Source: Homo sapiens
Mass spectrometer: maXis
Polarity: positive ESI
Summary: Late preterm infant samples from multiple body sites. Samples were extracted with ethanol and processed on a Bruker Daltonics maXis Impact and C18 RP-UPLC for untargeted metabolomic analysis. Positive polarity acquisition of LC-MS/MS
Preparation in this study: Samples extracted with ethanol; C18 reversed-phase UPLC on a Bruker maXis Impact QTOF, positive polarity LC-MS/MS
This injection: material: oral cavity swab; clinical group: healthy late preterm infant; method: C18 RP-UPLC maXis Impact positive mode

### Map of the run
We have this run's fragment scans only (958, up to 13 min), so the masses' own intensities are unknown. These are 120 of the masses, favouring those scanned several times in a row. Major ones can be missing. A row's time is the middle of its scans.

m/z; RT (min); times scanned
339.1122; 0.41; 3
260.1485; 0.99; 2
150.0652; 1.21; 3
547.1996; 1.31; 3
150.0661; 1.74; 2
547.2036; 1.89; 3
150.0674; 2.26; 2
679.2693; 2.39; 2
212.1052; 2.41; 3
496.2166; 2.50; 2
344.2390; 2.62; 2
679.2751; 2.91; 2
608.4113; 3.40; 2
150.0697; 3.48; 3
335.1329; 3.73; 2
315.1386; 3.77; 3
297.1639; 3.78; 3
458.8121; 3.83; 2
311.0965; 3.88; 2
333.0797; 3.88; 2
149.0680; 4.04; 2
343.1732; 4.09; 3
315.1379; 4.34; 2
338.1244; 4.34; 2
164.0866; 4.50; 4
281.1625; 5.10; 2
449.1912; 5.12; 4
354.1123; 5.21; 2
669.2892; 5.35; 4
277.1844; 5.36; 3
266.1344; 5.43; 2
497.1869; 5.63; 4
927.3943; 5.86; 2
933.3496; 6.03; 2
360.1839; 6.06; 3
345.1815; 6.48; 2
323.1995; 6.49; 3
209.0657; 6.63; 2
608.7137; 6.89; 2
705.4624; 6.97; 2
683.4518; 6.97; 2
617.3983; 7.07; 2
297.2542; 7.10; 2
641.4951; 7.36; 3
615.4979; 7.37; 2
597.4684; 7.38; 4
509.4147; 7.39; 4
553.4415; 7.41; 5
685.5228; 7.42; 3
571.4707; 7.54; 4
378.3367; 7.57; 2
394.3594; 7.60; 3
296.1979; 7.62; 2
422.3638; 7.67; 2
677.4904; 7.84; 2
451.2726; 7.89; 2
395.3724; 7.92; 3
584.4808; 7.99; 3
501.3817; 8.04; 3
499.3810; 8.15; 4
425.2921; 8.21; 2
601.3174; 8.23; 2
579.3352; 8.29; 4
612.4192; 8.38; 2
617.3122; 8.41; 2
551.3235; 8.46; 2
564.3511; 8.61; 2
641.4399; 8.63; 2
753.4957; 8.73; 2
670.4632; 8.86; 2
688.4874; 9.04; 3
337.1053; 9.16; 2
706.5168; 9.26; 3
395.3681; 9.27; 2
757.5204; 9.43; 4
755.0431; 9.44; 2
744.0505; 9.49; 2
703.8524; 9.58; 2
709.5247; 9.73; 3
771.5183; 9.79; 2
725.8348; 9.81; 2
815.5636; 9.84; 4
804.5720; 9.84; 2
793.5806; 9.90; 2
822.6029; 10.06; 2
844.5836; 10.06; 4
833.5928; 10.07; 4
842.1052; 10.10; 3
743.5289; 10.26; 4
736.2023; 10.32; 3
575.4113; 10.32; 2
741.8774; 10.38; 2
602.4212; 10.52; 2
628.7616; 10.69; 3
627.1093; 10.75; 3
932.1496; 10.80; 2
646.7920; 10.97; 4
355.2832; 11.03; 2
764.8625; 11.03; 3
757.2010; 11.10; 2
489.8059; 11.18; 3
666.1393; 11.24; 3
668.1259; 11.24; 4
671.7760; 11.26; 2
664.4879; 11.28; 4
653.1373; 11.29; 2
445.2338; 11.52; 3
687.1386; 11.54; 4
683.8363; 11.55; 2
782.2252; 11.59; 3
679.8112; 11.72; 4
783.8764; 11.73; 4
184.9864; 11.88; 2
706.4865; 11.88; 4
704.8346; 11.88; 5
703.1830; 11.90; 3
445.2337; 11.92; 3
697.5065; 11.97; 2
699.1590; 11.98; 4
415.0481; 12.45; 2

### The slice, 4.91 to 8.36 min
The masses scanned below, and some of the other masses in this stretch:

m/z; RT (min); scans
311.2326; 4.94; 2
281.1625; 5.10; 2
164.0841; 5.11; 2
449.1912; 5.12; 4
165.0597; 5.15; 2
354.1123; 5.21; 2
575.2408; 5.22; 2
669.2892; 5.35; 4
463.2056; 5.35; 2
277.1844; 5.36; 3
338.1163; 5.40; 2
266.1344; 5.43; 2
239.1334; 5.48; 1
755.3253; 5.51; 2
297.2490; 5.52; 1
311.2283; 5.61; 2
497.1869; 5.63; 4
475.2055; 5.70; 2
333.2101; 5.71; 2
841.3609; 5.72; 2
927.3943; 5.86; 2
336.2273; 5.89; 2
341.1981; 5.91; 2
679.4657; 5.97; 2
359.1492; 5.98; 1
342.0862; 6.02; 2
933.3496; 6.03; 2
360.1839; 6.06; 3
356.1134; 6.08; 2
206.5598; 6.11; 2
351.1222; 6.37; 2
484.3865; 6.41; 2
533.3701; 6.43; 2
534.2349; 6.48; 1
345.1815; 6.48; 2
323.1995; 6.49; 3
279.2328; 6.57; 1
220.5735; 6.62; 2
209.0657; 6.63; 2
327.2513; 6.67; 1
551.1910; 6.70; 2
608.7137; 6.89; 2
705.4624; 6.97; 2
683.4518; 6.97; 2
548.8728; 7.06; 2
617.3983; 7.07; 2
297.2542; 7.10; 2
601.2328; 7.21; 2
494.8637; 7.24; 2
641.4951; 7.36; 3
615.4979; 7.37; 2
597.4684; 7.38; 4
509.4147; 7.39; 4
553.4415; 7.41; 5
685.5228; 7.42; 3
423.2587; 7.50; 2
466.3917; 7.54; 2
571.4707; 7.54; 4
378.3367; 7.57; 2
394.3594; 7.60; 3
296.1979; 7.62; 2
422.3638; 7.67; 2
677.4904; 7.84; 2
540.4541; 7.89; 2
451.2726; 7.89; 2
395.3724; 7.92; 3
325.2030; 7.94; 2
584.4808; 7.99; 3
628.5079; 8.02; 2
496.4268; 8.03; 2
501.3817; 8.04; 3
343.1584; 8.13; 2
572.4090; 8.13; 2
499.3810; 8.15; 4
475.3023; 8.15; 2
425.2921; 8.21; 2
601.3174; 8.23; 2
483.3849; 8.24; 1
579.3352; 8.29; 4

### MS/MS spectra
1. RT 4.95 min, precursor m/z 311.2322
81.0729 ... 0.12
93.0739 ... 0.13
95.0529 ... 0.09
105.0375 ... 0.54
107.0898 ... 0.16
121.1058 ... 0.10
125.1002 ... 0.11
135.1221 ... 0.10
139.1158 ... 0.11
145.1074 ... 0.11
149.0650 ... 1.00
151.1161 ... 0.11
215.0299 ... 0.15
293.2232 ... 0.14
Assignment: Precursor loses H2O to 293.2232.

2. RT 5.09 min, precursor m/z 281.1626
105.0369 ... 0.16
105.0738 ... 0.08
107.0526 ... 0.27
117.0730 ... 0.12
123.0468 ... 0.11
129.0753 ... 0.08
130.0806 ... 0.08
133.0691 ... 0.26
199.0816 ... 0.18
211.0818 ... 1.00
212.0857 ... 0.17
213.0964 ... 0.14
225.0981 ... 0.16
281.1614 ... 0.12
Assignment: Tentative composition C18H21N2O+. A better scan would help confirm this. Much of the strong signal is not assigned to this ion.

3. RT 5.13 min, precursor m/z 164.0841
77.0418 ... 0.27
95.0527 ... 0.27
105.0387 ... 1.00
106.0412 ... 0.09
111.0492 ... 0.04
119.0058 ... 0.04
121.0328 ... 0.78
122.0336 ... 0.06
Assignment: Tentative composition C8H10N3O+. Much of the strong signal is not assigned to this ion.

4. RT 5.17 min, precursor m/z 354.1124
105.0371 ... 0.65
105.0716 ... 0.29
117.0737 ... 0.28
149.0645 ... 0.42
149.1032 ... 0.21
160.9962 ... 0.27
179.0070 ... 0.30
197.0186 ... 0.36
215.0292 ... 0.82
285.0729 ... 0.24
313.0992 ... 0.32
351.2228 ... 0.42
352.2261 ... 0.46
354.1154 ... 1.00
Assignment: Likely metal adduct ion. A better scan would help confirm this.

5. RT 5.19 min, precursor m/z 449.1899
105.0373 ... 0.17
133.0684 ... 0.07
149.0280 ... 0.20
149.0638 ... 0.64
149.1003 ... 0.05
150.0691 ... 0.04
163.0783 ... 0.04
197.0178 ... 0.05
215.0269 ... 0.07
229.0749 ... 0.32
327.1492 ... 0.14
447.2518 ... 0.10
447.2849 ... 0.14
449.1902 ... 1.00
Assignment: Tentative formulas, best first: C26H29N2O3S+, score 0.12.

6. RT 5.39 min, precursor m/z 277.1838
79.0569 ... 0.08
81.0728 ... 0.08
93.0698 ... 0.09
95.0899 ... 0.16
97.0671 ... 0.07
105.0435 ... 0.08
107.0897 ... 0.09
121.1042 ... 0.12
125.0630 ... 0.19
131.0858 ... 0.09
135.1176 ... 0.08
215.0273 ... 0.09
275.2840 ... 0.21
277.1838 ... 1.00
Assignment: By mass alone: 135.1176 C10H15+.

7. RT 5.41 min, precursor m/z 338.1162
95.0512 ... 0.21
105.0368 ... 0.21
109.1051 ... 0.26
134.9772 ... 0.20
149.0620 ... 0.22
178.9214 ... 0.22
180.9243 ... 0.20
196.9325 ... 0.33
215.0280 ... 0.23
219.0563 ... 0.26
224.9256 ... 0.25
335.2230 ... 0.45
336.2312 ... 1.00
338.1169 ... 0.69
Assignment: Tentative composition C16H15F2N5Na+. A better scan would help confirm this.

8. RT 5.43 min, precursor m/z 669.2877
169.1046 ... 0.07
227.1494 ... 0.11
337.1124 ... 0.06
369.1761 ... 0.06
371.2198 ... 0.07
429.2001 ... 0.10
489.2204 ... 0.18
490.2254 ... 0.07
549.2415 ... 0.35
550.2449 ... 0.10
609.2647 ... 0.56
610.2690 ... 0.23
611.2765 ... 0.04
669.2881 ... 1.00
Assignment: Precursor loses C2H4O2 to 609.2647, C6H12O6 to 489.2204.

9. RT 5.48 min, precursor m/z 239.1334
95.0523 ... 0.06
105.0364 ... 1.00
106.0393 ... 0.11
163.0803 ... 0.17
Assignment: Tentative formulas, best first: C11H19N4S+, score 0.15.

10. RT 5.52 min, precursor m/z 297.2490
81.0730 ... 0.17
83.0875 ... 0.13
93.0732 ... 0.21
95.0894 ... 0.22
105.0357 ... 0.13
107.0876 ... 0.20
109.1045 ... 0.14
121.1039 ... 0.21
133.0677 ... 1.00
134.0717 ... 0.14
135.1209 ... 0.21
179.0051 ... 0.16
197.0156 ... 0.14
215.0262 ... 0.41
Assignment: By mass alone: 83.0875 C6H11+.

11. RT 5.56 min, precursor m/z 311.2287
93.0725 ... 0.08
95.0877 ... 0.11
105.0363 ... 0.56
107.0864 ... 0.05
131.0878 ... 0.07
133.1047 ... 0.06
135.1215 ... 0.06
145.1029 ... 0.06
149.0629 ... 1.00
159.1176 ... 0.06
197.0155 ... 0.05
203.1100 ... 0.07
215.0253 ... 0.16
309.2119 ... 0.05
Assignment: By mass alone: 107.0864 C8H11+.

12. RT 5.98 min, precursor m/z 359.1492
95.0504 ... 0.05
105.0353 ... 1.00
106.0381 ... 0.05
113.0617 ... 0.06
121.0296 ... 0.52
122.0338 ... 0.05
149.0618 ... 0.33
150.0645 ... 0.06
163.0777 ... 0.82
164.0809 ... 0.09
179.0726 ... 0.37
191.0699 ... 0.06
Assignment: Ion C20H23O6+, likely [M+H]+ of C20H22O6; structure open.
Peak assignments: 95.0504 = C6H7O+; 105.0353 = C7H5O+; 113.0617 = C6H9O2+; 121.0296 = C7H5O2+; 149.0618 = C9H9O2+; 179.0726 = C10H11O3+; 191.0699 = C11H11O3+

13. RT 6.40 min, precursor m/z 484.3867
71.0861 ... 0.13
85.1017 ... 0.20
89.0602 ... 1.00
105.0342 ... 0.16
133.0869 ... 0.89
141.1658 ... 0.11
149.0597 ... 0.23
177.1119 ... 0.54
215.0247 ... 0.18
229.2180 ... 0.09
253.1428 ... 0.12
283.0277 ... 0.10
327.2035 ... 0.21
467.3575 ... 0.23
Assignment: Ion C24H54NO8+, likely [M+NH4]+ of C24H50O8; structure open. Class: Organooxygen compounds.
Peak assignments: 71.0861 = C5H11+; 85.1017 = C6H13+; 89.0602 = C4H9O2+; 105.0342 = C7H5O+; 133.0869 = C6H13O3+; 141.1658 = C10H21+; 149.0597 = C9H9O2+; 177.1119 = C8H17O4+; 229.2180 = C14H29O2+; 253.1428 = C14H21O4+; 327.2035 = C14H31O8+; 467.3575 = C24H51O8+ (loss of NH3)
Possible structures for C24H50O8 [M+NH4]+ (probability): CCCCCCCCCCOCCOCCOCCOCCOCCOCCOCCO: 45%; something else: 55%

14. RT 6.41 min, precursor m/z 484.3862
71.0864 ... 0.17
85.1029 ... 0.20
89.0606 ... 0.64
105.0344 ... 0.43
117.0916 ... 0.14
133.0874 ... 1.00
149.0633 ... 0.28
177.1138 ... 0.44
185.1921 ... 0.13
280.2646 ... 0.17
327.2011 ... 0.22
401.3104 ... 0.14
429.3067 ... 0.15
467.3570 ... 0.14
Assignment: Ion C24H54NO8+, likely [M+NH4]+ of C24H50O8; structure open. Class: Organooxygen compounds.
Peak assignments: 71.0864 = C5H11+; 85.1029 = C6H13+; 89.0606 = C4H9O2+; 105.0344 = C7H5O+; 117.0916 = C6H13O2+; 133.0874 = C6H13O3+; 177.1138 = C8H17O4+; 185.1921 = C12H25O+; 327.2011 = C14H31O8+; 467.3570 = C24H51O8+ (loss of NH3)
Possible structures for C24H50O8 [M+NH4]+ (probability): CCCCCCCCCCOCCOCCOCCOCCOCCOCCOCCO: 45%; something else: 55%

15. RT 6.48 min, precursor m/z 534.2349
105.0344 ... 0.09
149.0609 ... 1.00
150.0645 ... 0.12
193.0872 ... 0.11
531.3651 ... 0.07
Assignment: Ion C27H36NO10+, likely [M+NH4]+ of C27H32O10; structure open. Class: Benzene and substituted derivatives.
Peak assignments: 105.0344 = C7H5O+; 149.0609 = C9H9O2+; 193.0872 = C11H13O3+
Possible structures for C27H32O10 [M+NH4]+ (probability): O=C(CCCC(=O)OCCOCCOC(=O)c1ccccc1)OCCOCCOC(=O)c1ccccc1 (in silico): 17%; CC(CC(=O)OCCOCCOC(=O)c1ccccc1)C(=O)OCCOCCOC(=O)c1ccccc1 (in silico): 3%; something else: 80%

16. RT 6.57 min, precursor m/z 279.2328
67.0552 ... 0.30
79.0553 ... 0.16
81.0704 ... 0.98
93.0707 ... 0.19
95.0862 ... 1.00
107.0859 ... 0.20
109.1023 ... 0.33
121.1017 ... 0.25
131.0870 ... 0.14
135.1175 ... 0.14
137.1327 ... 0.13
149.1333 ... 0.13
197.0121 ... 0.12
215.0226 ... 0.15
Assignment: Composition C18H31O2+; not identified further. Class: Fatty Acyls.
Peak assignments: 67.0552 = C5H7+; 79.0553 = C6H7+; 81.0704 = C6H9+; 93.0707 = C7H9+; 95.0862 = C7H11+; 107.0859 = C8H11+; 109.1023 = C8H13+; 121.1017 = C9H13+; 131.0870 = C10H11+; 135.1175 = C10H15+; 137.1327 = C10H17+; 149.1333 = C11H17+

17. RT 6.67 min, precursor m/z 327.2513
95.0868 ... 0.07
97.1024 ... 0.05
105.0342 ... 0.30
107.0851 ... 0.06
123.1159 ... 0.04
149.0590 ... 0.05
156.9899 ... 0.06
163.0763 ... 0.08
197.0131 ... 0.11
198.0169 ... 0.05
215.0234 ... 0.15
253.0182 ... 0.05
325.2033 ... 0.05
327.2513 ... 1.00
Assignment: By mass alone: 97.1024 C7H13+, 95.0868 C7H11+.

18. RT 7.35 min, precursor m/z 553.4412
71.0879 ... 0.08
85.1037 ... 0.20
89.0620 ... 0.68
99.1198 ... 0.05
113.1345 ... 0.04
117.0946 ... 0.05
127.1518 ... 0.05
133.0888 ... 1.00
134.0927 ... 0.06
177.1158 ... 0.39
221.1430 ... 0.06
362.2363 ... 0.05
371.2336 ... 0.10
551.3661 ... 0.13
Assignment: Composition C28H61N2O8+; not identified further. This ion alone may not settle the call.
Peak assignments: 113.1345 = C8H17+

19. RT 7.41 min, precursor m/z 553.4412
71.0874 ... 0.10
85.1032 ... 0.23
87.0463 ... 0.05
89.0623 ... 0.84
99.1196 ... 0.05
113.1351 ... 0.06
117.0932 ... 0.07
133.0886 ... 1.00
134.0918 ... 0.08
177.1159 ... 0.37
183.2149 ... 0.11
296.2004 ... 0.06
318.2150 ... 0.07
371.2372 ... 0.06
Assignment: Composition C28H61N2O8+; not identified further. This ion alone may not settle the call.
Peak assignments: 71.0874 = C5H11+; 85.1032 = C6H13+; 296.2004 = C20H26NO+; 371.2372 = C15H35N2O8+

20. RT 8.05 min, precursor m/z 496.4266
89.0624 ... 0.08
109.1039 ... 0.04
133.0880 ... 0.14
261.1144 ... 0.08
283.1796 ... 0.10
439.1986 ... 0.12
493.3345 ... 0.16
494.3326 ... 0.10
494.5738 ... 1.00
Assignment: Tentative composition C26H58NO7+. A better scan would help confirm this. Much of the strong signal is not assigned to this ion.

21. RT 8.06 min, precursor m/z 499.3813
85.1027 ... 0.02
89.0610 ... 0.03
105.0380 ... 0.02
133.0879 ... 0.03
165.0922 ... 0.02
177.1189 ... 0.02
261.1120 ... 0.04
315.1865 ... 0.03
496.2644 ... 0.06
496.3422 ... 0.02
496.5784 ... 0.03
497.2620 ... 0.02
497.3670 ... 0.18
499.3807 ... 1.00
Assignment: By mass alone: 89.0610 C4H9O2+, 85.1027 C6H13+. Commonly read as 89.0610 (polyethylene glycol unit), though other structures fit.

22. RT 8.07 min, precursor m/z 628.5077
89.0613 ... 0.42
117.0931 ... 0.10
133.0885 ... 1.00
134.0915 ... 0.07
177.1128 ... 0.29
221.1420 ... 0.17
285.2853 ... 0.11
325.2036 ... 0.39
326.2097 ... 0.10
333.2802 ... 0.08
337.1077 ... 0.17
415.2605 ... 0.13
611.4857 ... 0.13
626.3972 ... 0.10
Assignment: Tentative composition C32H70NO10+. A better scan would help confirm this.
Peak assignments: 89.0613 = C4H9O2+; 117.0931 = C6H13O2+; 177.1128 = C8H17O4+; 325.2036 = C18H29O5+; 333.2802 = C22H37O2+

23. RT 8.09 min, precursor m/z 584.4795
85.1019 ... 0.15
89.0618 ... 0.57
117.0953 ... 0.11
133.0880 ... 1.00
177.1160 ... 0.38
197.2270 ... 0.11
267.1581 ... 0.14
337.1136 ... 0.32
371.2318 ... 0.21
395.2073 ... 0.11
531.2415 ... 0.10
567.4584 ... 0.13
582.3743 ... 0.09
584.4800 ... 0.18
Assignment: Tentative composition C30H66NO9+. A better scan would help confirm this.
Peak assignments: 85.1019 = C6H13+; 133.0880 = C6H13O3+; 197.2270 = C14H29+; 267.1581 = C15H23O4+; 371.2318 = C16H35O9+; 584.4800 = precursor

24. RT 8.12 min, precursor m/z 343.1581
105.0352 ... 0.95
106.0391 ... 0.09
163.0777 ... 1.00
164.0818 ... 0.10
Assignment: Tentative composition C20H23O5+. A better scan would help confirm this.

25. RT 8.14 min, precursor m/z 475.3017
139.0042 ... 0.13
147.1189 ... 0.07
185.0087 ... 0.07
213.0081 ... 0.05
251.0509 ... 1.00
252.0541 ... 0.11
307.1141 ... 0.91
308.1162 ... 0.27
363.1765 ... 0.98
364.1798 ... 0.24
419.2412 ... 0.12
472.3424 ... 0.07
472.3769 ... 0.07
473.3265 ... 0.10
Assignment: Ion C28H44O4P+, likely [M+H]+ of C28H43O4P; structure open.

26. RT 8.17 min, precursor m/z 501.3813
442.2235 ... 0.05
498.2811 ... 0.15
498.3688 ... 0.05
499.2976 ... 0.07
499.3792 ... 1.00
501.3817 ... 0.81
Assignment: Tentative composition C26H54NaO7+. This ion alone may not settle the call.

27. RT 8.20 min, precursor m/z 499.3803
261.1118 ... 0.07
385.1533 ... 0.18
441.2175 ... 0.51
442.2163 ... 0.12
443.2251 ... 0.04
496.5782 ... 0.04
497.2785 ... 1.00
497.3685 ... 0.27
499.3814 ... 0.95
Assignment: Tentative composition C30H52NaO4+. A better scan would help confirm this. Much of the strong signal is not assigned to this ion.

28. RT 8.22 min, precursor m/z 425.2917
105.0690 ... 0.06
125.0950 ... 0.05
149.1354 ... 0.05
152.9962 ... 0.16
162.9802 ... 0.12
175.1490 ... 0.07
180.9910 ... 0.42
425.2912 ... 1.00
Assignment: Tentative composition C22H42NaO6+. This ion alone may not settle the call.

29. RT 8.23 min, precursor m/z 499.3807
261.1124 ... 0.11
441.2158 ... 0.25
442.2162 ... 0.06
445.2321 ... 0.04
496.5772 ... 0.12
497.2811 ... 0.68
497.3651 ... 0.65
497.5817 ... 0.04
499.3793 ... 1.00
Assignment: Tentative composition C32H51O4+. A better scan would help confirm this.

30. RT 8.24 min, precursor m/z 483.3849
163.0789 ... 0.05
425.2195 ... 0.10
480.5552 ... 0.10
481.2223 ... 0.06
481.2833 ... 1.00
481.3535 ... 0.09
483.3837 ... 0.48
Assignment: Tentative composition C30H52NaO3+. A better scan would help confirm this.

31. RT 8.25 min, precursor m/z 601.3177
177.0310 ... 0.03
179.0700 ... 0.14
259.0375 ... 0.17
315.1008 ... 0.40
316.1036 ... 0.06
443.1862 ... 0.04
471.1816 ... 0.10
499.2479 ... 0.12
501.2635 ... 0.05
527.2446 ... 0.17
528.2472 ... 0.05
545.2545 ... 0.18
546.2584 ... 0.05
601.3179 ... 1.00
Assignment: Ion C28H51NaO10P+, likely [M+Na]+ of C28H51O10P; structure open. A better scan would help confirm this.
Peak assignments: 471.1816 = C20H33NaO9P+; 527.2446 = C24H41NaO9P+ (loss of C4H10O); 545.2545 = C24H43NaO10P+ (loss of C4H8); 601.3179 = precursor

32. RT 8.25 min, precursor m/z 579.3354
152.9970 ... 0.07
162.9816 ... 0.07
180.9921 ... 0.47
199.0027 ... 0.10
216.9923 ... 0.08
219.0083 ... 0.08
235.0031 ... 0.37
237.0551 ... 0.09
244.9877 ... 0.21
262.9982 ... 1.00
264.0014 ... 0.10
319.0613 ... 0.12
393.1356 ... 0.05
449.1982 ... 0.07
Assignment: Comes out with scan 31, and the two masses fit one molecule, C28H51O10P, as [M+Na]+ there and [M+H]+ here. The ion is then C28H52O10P+.

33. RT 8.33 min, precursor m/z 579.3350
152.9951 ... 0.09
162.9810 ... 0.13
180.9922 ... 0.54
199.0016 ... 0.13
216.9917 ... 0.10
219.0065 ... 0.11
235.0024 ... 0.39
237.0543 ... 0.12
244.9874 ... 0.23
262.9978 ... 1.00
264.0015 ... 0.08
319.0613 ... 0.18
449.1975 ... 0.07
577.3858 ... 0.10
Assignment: Appears at about the same time as scan 31, and the two masses fit one molecule, C28H51O10P, as [M+Na]+ there and [M+H]+ here. So this ion is probably C28H52O10P+.

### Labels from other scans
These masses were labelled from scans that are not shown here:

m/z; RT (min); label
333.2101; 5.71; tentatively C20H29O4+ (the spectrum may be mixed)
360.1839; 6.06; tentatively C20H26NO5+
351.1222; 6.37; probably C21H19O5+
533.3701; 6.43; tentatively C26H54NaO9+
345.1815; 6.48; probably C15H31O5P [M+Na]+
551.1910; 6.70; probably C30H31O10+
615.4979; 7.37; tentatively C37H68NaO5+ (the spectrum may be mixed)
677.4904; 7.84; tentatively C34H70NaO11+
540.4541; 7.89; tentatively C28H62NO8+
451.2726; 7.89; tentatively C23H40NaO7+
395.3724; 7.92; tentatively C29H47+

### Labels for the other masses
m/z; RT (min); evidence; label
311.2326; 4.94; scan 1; unknown
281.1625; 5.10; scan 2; tentatively C18H21N2O+ (the spectrum may be mixed)
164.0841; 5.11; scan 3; tentatively C8H10N3O+ (the spectrum may be mixed)
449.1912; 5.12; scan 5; unknown
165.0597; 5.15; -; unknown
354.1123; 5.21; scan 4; probably a metal adduct ion
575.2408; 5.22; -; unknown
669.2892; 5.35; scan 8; unknown
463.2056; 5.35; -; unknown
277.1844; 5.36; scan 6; unknown
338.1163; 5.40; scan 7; tentatively C16H15F2N5Na+
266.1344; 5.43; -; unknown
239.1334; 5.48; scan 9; unknown
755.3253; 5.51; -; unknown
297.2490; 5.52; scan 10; unknown
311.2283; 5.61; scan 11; unknown
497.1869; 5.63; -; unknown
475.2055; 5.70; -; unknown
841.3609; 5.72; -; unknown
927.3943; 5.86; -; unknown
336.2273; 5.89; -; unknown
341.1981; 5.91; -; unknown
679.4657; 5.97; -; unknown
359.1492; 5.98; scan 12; probably C20H22O6 [M+H]+
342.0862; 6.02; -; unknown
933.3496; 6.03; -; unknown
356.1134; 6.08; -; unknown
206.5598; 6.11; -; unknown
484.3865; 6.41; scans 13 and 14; probably C24H50O8 [M+NH4]+
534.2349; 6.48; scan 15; probably C27H32O10 [M+NH4]+
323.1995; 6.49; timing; probably [M+H]+ of the molecule that gives 345.1815 (C15H31O5P)
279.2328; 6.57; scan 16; C18H31O2+
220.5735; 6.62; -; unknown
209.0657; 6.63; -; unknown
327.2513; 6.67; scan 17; unknown
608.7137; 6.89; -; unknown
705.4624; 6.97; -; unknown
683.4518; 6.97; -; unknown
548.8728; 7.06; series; likely a PEG-type polymer or detergent, one of a series 44.026 Da apart in neutral mass
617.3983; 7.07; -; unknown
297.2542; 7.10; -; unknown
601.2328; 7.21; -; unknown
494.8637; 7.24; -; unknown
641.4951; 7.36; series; likely a PEG-type polymer or detergent, one of a series 44.026 Da apart in neutral mass
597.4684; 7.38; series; likely a PEG-type polymer or detergent, one of a series 44.026 Da apart in neutral mass
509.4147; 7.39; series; likely a PEG-type polymer or detergent, one of a series 44.026 Da apart in neutral mass
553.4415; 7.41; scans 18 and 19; probably C28H61N2O8+
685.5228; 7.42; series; likely a PEG-type polymer or detergent, one of a series 44.026 Da apart in neutral mass
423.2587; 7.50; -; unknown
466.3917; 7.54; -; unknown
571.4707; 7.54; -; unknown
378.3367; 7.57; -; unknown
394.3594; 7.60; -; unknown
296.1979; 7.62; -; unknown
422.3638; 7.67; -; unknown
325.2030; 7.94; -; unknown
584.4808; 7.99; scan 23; tentatively C30H66NO9+
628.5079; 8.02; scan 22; tentatively C32H70NO10+
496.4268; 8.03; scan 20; tentatively C26H58NO7+ (the spectrum may be mixed)
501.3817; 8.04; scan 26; tentatively C26H54NaO7+
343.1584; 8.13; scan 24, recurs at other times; tentatively C20H23O5+ (perhaps background, or a peak's tail)
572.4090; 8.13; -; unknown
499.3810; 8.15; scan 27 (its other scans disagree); tentatively C30H52NaO4+ (the spectrum may be mixed)
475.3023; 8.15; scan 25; probably C28H43O4P [M+H]+
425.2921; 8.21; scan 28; tentatively C22H42NaO6+
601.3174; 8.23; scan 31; probably C28H51O10P [M+Na]+
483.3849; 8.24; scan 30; tentatively C30H52NaO3+
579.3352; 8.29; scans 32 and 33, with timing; probably [M+H]+ of the molecule that gives 601.3174 (C28H51O10P)

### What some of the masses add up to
- At 6.48 min, 2 masses probably come from one molecule, C15H31O5P: 345.1815 [M+Na]+ and 323.1995 [M+H]+.
- At 8.23 min, 2 masses probably come from one molecule, C28H51O10P: 601.3174 [M+Na]+ and 579.3352 [M+H]+.